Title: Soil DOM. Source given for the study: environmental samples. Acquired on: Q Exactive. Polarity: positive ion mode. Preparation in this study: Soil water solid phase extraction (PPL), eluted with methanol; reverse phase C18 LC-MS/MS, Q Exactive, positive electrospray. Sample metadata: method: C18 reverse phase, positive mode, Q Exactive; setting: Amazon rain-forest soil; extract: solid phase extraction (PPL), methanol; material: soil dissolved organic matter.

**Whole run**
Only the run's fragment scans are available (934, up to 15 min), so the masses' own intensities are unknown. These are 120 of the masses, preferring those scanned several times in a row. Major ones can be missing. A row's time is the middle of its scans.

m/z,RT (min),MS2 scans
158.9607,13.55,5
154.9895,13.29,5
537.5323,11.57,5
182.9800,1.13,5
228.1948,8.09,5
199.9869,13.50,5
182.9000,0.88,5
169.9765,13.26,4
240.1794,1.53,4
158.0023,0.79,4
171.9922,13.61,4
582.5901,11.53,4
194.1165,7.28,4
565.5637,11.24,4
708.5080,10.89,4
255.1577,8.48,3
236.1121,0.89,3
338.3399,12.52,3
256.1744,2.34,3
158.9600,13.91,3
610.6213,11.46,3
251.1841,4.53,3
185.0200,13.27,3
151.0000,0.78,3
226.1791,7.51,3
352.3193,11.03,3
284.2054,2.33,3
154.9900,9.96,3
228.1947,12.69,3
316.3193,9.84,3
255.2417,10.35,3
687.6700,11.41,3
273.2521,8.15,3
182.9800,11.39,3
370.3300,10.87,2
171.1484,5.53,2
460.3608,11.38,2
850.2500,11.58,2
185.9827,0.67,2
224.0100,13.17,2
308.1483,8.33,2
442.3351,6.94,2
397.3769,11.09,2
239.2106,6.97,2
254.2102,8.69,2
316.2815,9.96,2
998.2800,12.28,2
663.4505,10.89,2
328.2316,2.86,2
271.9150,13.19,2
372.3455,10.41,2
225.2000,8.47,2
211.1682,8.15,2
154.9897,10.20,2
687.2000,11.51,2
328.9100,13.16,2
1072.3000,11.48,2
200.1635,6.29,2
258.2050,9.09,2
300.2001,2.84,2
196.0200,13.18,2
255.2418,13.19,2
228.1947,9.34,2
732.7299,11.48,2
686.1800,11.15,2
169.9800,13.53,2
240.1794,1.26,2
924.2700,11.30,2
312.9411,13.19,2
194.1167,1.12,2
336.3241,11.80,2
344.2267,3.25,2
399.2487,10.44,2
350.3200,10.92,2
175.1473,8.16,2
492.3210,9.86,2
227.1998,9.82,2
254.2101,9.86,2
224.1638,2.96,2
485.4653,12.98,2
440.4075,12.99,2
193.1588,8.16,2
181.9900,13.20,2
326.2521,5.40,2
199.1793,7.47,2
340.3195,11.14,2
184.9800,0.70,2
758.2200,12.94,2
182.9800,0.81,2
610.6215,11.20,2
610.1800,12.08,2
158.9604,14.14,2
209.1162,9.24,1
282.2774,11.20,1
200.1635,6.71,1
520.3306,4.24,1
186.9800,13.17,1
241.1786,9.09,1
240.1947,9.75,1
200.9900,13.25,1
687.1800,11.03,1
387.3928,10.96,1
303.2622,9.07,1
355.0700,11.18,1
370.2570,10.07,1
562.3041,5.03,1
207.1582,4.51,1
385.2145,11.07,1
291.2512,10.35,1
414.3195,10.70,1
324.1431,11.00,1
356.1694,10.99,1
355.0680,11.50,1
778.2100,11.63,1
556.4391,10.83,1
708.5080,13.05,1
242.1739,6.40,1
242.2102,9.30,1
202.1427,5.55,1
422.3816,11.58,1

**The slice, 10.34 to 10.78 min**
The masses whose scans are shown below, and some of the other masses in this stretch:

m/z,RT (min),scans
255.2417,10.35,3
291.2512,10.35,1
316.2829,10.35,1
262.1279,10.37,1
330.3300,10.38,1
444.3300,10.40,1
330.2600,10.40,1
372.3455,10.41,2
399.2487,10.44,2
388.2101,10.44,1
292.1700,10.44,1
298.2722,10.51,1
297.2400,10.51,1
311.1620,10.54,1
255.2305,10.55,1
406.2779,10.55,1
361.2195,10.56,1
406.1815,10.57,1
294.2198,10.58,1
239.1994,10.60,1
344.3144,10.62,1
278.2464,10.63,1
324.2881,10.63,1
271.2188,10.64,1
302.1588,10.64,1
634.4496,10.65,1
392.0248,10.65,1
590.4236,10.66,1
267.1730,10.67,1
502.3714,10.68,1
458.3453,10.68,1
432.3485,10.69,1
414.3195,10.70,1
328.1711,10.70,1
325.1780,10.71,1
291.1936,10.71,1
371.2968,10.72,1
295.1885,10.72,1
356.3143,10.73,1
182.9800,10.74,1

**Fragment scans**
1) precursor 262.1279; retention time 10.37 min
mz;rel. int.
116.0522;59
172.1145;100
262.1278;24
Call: Tentative composition C12H24NOS2+. (p = 0.68).
Structure candidates for C12H23NOS2 [M+H]+, most likely first: CCCCN(CCCC)C(=S)SCC(C)=O (in silico) (14%); not listed (86%)
Peak formulas, by exact mass: 262.1278 = precursor; 172.1145 = C9H18NS+ loss of C3H6OS; 116.0522 = C5H10NS+ loss of C7H14OS

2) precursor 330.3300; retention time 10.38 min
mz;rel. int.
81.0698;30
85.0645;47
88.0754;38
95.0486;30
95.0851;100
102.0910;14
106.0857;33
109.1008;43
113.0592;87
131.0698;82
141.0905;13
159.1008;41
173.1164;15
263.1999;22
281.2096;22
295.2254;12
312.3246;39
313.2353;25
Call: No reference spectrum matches. Formula: undetermined. Fragments with one fitting formula: 113.0592 C6H9O2+, 109.1008 C8H13+, 106.0857 C4H12NO2+, 102.0910 C5H12NO+, 95.0851 C7H11+, 95.0486 C6H7O+, 88.0754 C4H10NO+, 85.0645 C5H9O+, 81.0698 C6H9+.

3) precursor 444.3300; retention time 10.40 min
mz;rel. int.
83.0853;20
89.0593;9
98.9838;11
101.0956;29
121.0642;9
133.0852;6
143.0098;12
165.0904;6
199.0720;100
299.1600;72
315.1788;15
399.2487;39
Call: Likely formula C24H42O6 ([M+NH4]+, ion C24H46NO6+). Much of the strong signal is not assigned to this ion.

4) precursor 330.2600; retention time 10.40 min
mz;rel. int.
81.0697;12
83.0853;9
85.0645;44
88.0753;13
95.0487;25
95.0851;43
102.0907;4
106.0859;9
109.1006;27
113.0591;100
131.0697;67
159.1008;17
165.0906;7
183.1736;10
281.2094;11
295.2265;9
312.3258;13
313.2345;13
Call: Ion formula C16H37NNaO4+; adduct and structure open. Another ion of the same compound would help confirm this. (p = 0.92).
Peak formulas, by exact mass: 313.2345 = C16H34NaO4+ loss of NH3; 159.1008 = C8H15O3+; 131.0697 = C6H11O3+; 113.0591 = C6H9O2+; 109.1006 = C8H13+; 106.0859 = C4H12NO2+; 102.0907 = C5H12NO+; 95.0851 = C7H11+; 95.0487 = C6H7O+; 88.0753 = C4H10NO+; 85.0645 = C5H9O+; 83.0853 = C6H11+; 81.0697 = C6H9+

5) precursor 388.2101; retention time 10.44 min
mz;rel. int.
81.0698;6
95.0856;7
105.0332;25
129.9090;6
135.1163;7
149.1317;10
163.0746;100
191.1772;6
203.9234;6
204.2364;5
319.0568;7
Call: Ion formula C22H30NO5+; adduct and structure open. (p = 0.96).
Peak formulas, by exact mass: 163.0746 = C10H11O2+; 149.1317 = C11H17+; 135.1163 = C10H15+; 105.0332 = C7H5O+; 95.0856 = C7H11+; 81.0698 = C6H9+

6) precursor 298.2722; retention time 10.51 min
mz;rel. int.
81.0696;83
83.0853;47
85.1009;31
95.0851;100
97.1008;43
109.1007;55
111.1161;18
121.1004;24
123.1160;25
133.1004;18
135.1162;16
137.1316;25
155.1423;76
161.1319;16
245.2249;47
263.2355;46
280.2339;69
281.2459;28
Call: Ion formula C18H36NO2+; adduct and structure open. (p = 1.00).
Peak formulas, by exact mass: 281.2459 = C18H33O2+ loss of NH3; 263.2355 = C18H31O+ loss of H2O + NH3; 245.2249 = C18H29+ loss of 2 H2O + NH3; 161.1319 = C12H17+; 155.1423 = C10H19O+ loss of C8H17NO; 137.1316 = C10H17+ loss of C8H19NO2; 135.1162 = C10H15+; 133.1004 = C10H13+; 123.1160 = C9H15+ loss of C9H21NO2; 121.1004 = C9H13+; 111.1161 = C8H15+ loss of C10H21NO2; 109.1007 = C8H13+ loss of C10H23NO2; 97.1008 = C7H13+; 95.0851 = C7H11+; 85.1009 = C6H13+; 83.0853 = C6H11+; 81.0696 = C6H9+

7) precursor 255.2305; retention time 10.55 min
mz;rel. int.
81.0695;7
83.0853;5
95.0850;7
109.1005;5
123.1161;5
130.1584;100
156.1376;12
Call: Tentative composition C16H31O2+.

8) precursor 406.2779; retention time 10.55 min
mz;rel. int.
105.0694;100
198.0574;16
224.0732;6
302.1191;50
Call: Tentatively CCCCCCOC(=O)C(O)(CC(=O)OCCCC)CC(=O)OCCCC or a related isomer (C20H36O7, [M+NH4]+). (p = 0.52). Class: Carboxylic acids and derivatives. A better scan would help confirm this.
Structure candidates for C20H36O7 [M+NH4]+, most likely first: CCCCCCOC(=O)C(O)(CC(=O)OCCCC)CC(=O)OCCCC (22%); CCCCCCOC(=O)CC(O)(CC(=O)OCCCC)C(=O)OCCCC (in silico) (9%); not listed (69%)
Peak formulas, by exact mass: 105.0694 = C8H9+

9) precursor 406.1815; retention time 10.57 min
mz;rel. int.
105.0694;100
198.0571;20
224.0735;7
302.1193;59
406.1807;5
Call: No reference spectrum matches. Ranked ion formulas (unconfirmed): C25H28NO2S+ 0.41. Fragments with one fitting formula: 105.0694 C8H9+.

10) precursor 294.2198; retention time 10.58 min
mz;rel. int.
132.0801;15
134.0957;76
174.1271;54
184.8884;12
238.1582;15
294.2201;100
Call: Likely formula C21H27N ([M+H]+, ion C21H28N+). (p = 1.00).
Peak formulas, by exact mass: 294.2201 = precursor; 238.1582 = C17H20N+ loss of C4H8; 174.1271 = C12H16N+ loss of C9H12; 134.0957 = C9H12N+ loss of C12H16; 132.0801 = C9H10N+ loss of C12H18

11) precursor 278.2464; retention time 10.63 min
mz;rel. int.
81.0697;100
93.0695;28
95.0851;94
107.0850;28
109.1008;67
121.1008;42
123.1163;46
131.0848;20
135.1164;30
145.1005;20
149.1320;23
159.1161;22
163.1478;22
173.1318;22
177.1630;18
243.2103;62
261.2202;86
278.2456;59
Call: Likely the lipid FA 18:3 amide (C18H31NO, [M+H]+). (p = 0.76).
Peak formulas, by exact mass: 278.2456 = precursor; 261.2202 = C18H29O+ loss of NH3; 243.2103 = C18H27+ loss of H2O + NH3; 177.1630 = C13H21+ loss of C5H11NO; 163.1478 = C12H19+ loss of C6H13NO; 149.1320 = C11H17+ loss of C7H15NO; 145.1005 = C11H13+; 135.1164 = C10H15+ loss of C8H17NO; 131.0848 = C10H11+; 123.1163 = C9H15+ loss of C9H17NO; 121.1008 = C9H13+ loss of C9H19NO; 109.1008 = C8H13+ loss of C10H19NO; 107.0850 = C8H11+ loss of C10H21NO; 95.0851 = C7H11+ loss of C11H21NO; 93.0695 = C7H9+ loss of C11H23NO; 81.0697 = C6H9+ loss of C12H23NO

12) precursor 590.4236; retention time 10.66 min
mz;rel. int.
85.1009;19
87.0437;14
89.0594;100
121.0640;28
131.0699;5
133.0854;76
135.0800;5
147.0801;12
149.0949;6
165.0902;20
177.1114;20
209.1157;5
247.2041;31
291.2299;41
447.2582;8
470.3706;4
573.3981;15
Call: Tentatively CCCCCCCCCc1ccc(OCCOCCOCCOCCOCCOCCOCCOCCO)cc1 or a related isomer (C31H56O9, [M+NH4]+). (p = 0.52). Class: Phenol ethers.
Structure candidates for C31H56O9 [M+NH4]+, most likely first: CCCCCCCCCc1ccc(OCCOCCOCCOCCOCCOCCOCCOCCO)cc1 (30%); CCCCCCC(C)(C)c1ccc(OCCOCCOCCOCCOCCOCCOCCOCCO)cc1 (20%); not listed (50%)
Peak formulas, by exact mass: 573.3981 = C31H57O9+ loss of NH3; 447.2582 = C22H39O9+ loss of C9H21N; 291.2299 = C19H31O2+; 247.2041 = C17H27O+; 209.1157 = C12H17O3+; 165.0902 = C10H13O2+; 149.0949 = C10H13O+; 147.0801 = C10H11O+; 135.0800 = C9H11O+; 131.0699 = C6H11O3+; 121.0640 = C8H9O+; 87.0437 = C4H7O2+; 85.1009 = C6H13+

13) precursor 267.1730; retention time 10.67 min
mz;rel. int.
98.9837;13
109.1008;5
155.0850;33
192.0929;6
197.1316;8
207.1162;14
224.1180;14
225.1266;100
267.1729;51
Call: Ion formula C19H23O+; adduct and structure open. (p = 0.96).
Peak formulas, by exact mass: 267.1729 = precursor; 225.1266 = C16H17O+ loss of C3H6; 224.1180 = C16H16O+•; 207.1162 = C16H15+ loss of C3H8O; 197.1316 = C15H17+ loss of C4H6O; 155.0850 = C12H11+ loss of C7H12O; 109.1008 = C8H13+ loss of C11H10O

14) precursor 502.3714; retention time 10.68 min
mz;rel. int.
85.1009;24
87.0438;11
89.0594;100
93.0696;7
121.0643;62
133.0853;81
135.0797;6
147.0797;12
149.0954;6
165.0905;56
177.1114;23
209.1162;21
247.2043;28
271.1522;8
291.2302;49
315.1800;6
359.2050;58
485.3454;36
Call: Likely formula C27H48O7 ([M+NH4]+, ion C27H52NO7+). (p = 1.00).
Structure candidates for C27H48O7 [M+NH4]+, most likely first: CCCCCCC(C)(C)c1ccc(OCCOCCOCCOCCOCCOCCO)cc1 (21%); CCCCCCCCCc1ccc(OCCOCCOCCOCCOCCOCCO)cc1 (14%); not listed (65%)
Peak formulas, by exact mass: 485.3454 = C27H49O7+ loss of NH3; 359.2050 = C18H31O7+ loss of C9H21N; 315.1800 = C16H27O6+ loss of C11H25NO; 271.1522 = C14H23O5+; 247.2043 = C17H27O+; 209.1162 = C12H17O3+; 165.0905 = C10H13O2+; 149.0954 = C10H13O+; 147.0797 = C10H11O+; 135.0797 = C9H11O+; 121.0643 = C8H9O+; 93.0696 = C7H9+; 87.0438 = C4H7O2+; 85.1009 = C6H13+

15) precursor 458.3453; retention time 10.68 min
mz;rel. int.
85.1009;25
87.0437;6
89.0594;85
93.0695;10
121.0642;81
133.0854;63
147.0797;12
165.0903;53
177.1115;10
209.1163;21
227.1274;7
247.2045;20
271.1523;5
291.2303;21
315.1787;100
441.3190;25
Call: Likely formula C25H44O6 ([M+NH4]+, ion C25H48NO6+). (p = 1.00).
Structure candidates for C25H44O6 [M+NH4]+, most likely first: CCCCCCC(C)(C)c1ccc(OCCOCCOCCOCCOCCO)cc1 (28%); CCCCCCCCCc1ccc(OCCOCCOCCOCCOCCO)cc1 (14%); not listed (58%)
Peak formulas, by exact mass: 441.3190 = C25H45O6+ loss of NH3; 315.1787 = C16H27O6+ loss of C9H21N; 271.1523 = C14H23O5+ loss of C11H25NO; 247.2045 = C17H27O+; 227.1274 = C12H19O4+; 209.1163 = C12H17O3+; 165.0903 = C10H13O2+; 147.0797 = C10H11O+; 121.0642 = C8H9O+; 93.0695 = C7H9+; 87.0437 = C4H7O2+; 85.1009 = C6H13+

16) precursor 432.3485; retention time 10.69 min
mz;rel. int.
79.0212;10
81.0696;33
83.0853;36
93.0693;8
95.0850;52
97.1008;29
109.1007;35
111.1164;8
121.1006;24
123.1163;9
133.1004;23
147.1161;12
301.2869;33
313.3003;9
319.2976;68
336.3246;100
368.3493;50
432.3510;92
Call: Tentative composition C24H50NO3S+. (p = 0.76).
Peak formulas, by exact mass: 432.3510 = precursor; 368.3493 = C23H46NO2+ loss of CH4OS; 336.3246 = C22H42NO+; 319.2976 = C22H39O+; 301.2869 = C22H37+; 147.1161 = C11H15+; 133.1004 = C10H13+; 123.1163 = C9H15+; 121.1006 = C9H13+; 111.1164 = C8H15+; 109.1007 = C8H13+; 97.1008 = C7H13+; 95.0850 = C7H11+; 93.0693 = C7H9+; 83.0853 = C6H11+; 81.0696 = C6H9+; 79.0212 = C2H7OS+

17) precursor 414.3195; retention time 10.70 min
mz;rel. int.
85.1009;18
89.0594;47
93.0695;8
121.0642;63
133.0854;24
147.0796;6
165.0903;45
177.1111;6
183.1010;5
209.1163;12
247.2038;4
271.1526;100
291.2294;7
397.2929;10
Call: Likely formula C23H40O5 ([M+NH4]+, ion C23H44NO5+). (p = 1.00).
Peak formulas, by exact mass: 397.2929 = C23H41O5+ loss of NH3; 271.1526 = C14H23O5+ loss of C9H21N; 209.1163 = C12H17O3+; 183.1010 = C10H15O3+; 165.0903 = C10H13O2+; 147.0796 = C10H11O+; 121.0642 = C8H9O+; 93.0695 = C7H9+; 85.1009 = C6H13+

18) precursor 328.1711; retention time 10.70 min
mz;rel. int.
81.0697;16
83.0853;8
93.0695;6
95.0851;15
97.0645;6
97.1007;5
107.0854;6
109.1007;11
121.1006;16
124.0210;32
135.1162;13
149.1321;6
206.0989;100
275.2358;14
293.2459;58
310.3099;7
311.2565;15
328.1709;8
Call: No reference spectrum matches. Formula: undetermined. Fragments with one fitting formula: 149.1321 C11H17+, 135.1162 C10H15+, 121.1006 C9H13+, 109.1007 C8H13+, 107.0854 C8H11+, 97.1007 C7H13+, 97.0645 C6H9O+, 95.0851 C7H11+, 93.0695 C7H9+, 83.0853 C6H11+, 81.0697 C6H9+.

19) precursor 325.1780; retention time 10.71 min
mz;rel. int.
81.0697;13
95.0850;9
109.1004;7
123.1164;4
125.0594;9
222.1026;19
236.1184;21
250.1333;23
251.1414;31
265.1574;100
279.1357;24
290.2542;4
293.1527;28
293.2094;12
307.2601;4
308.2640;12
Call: Tentative composition C21H25O3+. (p = 0.87).
Peak formulas, by exact mass: 293.1527 = C20H21O2+ loss of CH4O; 279.1357 = C19H19O2+ loss of C2H6O; 265.1574 = C19H21O+ loss of C2H4O2; 251.1414 = C18H19O+ loss of C3H6O2; 250.1333 = C18H18O+•; 236.1184 = C17H16O+•; 222.1026 = C16H14O+•; 125.0594 = C7H9O2+; 123.1164 = C9H15+; 109.1004 = C8H13+; 95.0850 = C7H11+; 81.0697 = C6H9+

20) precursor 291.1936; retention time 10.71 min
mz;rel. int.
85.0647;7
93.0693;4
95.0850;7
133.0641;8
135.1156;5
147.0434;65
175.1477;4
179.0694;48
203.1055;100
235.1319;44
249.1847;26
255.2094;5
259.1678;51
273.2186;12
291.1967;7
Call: Tentatively COC(=O)C=Cc1cc(C(C)(C)C)c(O)c(C(C)(C)C)c1 (C18H26O3, [M+H]+). (p = 0.57). Class: Cinnamic acids and derivatives.
Structure candidates for C18H26O3 [M+H]+, most likely first: COC(=O)C=Cc1cc(C(C)(C)C)c(O)c(C(C)(C)C)c1 (57%); COC(=O)C=Cc1cc(C(C)(C)C)cc(C(C)(C)C)c1O (9%); not listed (34%)
Peak formulas, by exact mass: 291.1967 = precursor; 259.1678 = C17H23O2+ loss of CH4O; 249.1847 = C16H25O2+ loss of C2H2O; 235.1319 = C14H19O3+ loss of C4H8; 203.1055 = C13H15O2+ loss of C5H12O; 179.0694 = C10H11O3+ loss of C8H16; 175.1477 = C13H19+ loss of C5H8O3; 147.0434 = C9H7O2+ loss of C9H20O; 135.1156 = C10H15+ loss of C8H12O3; 133.0641 = C9H9O+ loss of C9H18O2; 95.0850 = C7H11+ loss of C11H16O3; 93.0693 = C7H9+ loss of C11H18O3; 85.0647 = C5H9O+

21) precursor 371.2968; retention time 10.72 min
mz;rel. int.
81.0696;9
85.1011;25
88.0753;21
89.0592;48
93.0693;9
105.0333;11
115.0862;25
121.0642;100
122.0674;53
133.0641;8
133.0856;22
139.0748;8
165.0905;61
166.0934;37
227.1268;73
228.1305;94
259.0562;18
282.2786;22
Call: Tentative composition C21H40NO4+. What was isolated is the M+1 isotope of that ion. (p = 0.87)

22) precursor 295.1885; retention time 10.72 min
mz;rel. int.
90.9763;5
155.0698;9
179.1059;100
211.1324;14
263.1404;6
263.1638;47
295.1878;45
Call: Likely formula C17H26O4 ([M+H]+, ion C17H27O4+). (p = 0.91).
Peak formulas, by exact mass: 295.1878 = precursor; 263.1638 = C16H23O3+ loss of CH4O; 211.1324 = C12H19O3+ loss of C5H8O; 179.1059 = C11H15O2+ loss of C6H12O2; 155.0698 = C8H11O3+ loss of C9H16O

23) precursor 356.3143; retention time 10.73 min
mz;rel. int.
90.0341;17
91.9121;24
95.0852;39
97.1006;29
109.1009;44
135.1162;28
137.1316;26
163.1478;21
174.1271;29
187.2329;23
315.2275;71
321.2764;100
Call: Ion formula C21H42NO3+; adduct and structure open. (p = 0.99).
Peak formulas, by exact mass: 321.2764 = C21H37O2+ loss of H2O + NH3; 174.1271 = C12H16N+; 163.1478 = C12H19+; 137.1316 = C10H17+; 135.1162 = C10H15+; 109.1009 = C8H13+; 97.1006 = C7H13+; 95.0852 = C7H11+

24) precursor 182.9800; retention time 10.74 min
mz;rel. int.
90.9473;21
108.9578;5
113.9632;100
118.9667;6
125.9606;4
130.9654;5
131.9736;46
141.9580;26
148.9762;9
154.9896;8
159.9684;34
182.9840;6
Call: Reads as inorganic or metal-containing ion. (p = 0.80)

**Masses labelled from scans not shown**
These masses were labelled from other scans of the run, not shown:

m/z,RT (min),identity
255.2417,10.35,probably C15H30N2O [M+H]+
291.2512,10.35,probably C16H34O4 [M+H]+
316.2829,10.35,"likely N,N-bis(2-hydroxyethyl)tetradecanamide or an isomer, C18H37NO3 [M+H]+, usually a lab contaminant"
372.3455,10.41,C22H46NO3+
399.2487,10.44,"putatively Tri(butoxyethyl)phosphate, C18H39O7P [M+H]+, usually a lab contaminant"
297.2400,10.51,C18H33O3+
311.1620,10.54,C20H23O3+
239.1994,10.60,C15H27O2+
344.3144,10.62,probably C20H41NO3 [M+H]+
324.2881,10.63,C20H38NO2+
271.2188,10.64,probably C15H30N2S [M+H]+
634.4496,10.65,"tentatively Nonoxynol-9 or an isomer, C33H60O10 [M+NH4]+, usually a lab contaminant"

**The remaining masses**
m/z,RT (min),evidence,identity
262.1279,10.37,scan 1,tentatively C12H24NOS2+
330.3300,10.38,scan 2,not assigned
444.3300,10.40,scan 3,probably C24H42O6 [M+NH4]+ (the spectrum may be mixed)
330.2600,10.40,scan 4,probably C16H37NNaO4+
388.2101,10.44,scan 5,C22H30NO5+
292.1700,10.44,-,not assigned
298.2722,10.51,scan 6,C18H36NO2+
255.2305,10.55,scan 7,tentatively C16H31O2+
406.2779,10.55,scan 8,"tentatively CCCCCCOC(=O)C(O)(CC(=O)OCCCC)CC(=O)OCCCC or an isomer, C20H36O7 [M+NH4]+, usually a lab contaminant"
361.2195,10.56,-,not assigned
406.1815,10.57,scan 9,not assigned
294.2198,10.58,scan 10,probably C21H27N [M+H]+
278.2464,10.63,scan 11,"likely FA 18:3 amide, C18H31NO [M+H]+"
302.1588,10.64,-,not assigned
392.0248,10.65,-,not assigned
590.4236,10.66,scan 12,"tentatively CCCCCCCCCc1ccc(OCCOCCOCCOCCOCCOCCOCCOCCO)cc1 or an isomer, C31H56O9 [M+NH4]+, usually a lab contaminant"
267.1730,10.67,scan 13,C19H23O+
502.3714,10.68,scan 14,probably C27H48O7 [M+NH4]+
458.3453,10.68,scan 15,probably C25H44O6 [M+NH4]+
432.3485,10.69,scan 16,tentatively C24H50NO3S+
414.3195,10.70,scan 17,probably C23H40O5 [M+NH4]+
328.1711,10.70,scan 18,not assigned
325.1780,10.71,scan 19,tentatively C21H25O3+
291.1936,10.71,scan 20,"tentatively COC(=O)C=Cc1cc(C(C)(C)C)c(O)c(C(C)(C)C)c1, C18H26O3 [M+H]+, usually a lab contaminant"
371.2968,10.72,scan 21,perhaps an isotope peak of C21H40NO4+
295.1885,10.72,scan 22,probably C17H26O4 [M+H]+
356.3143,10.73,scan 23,C21H42NO3+
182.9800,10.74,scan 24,probably an inorganic or metal-containing ion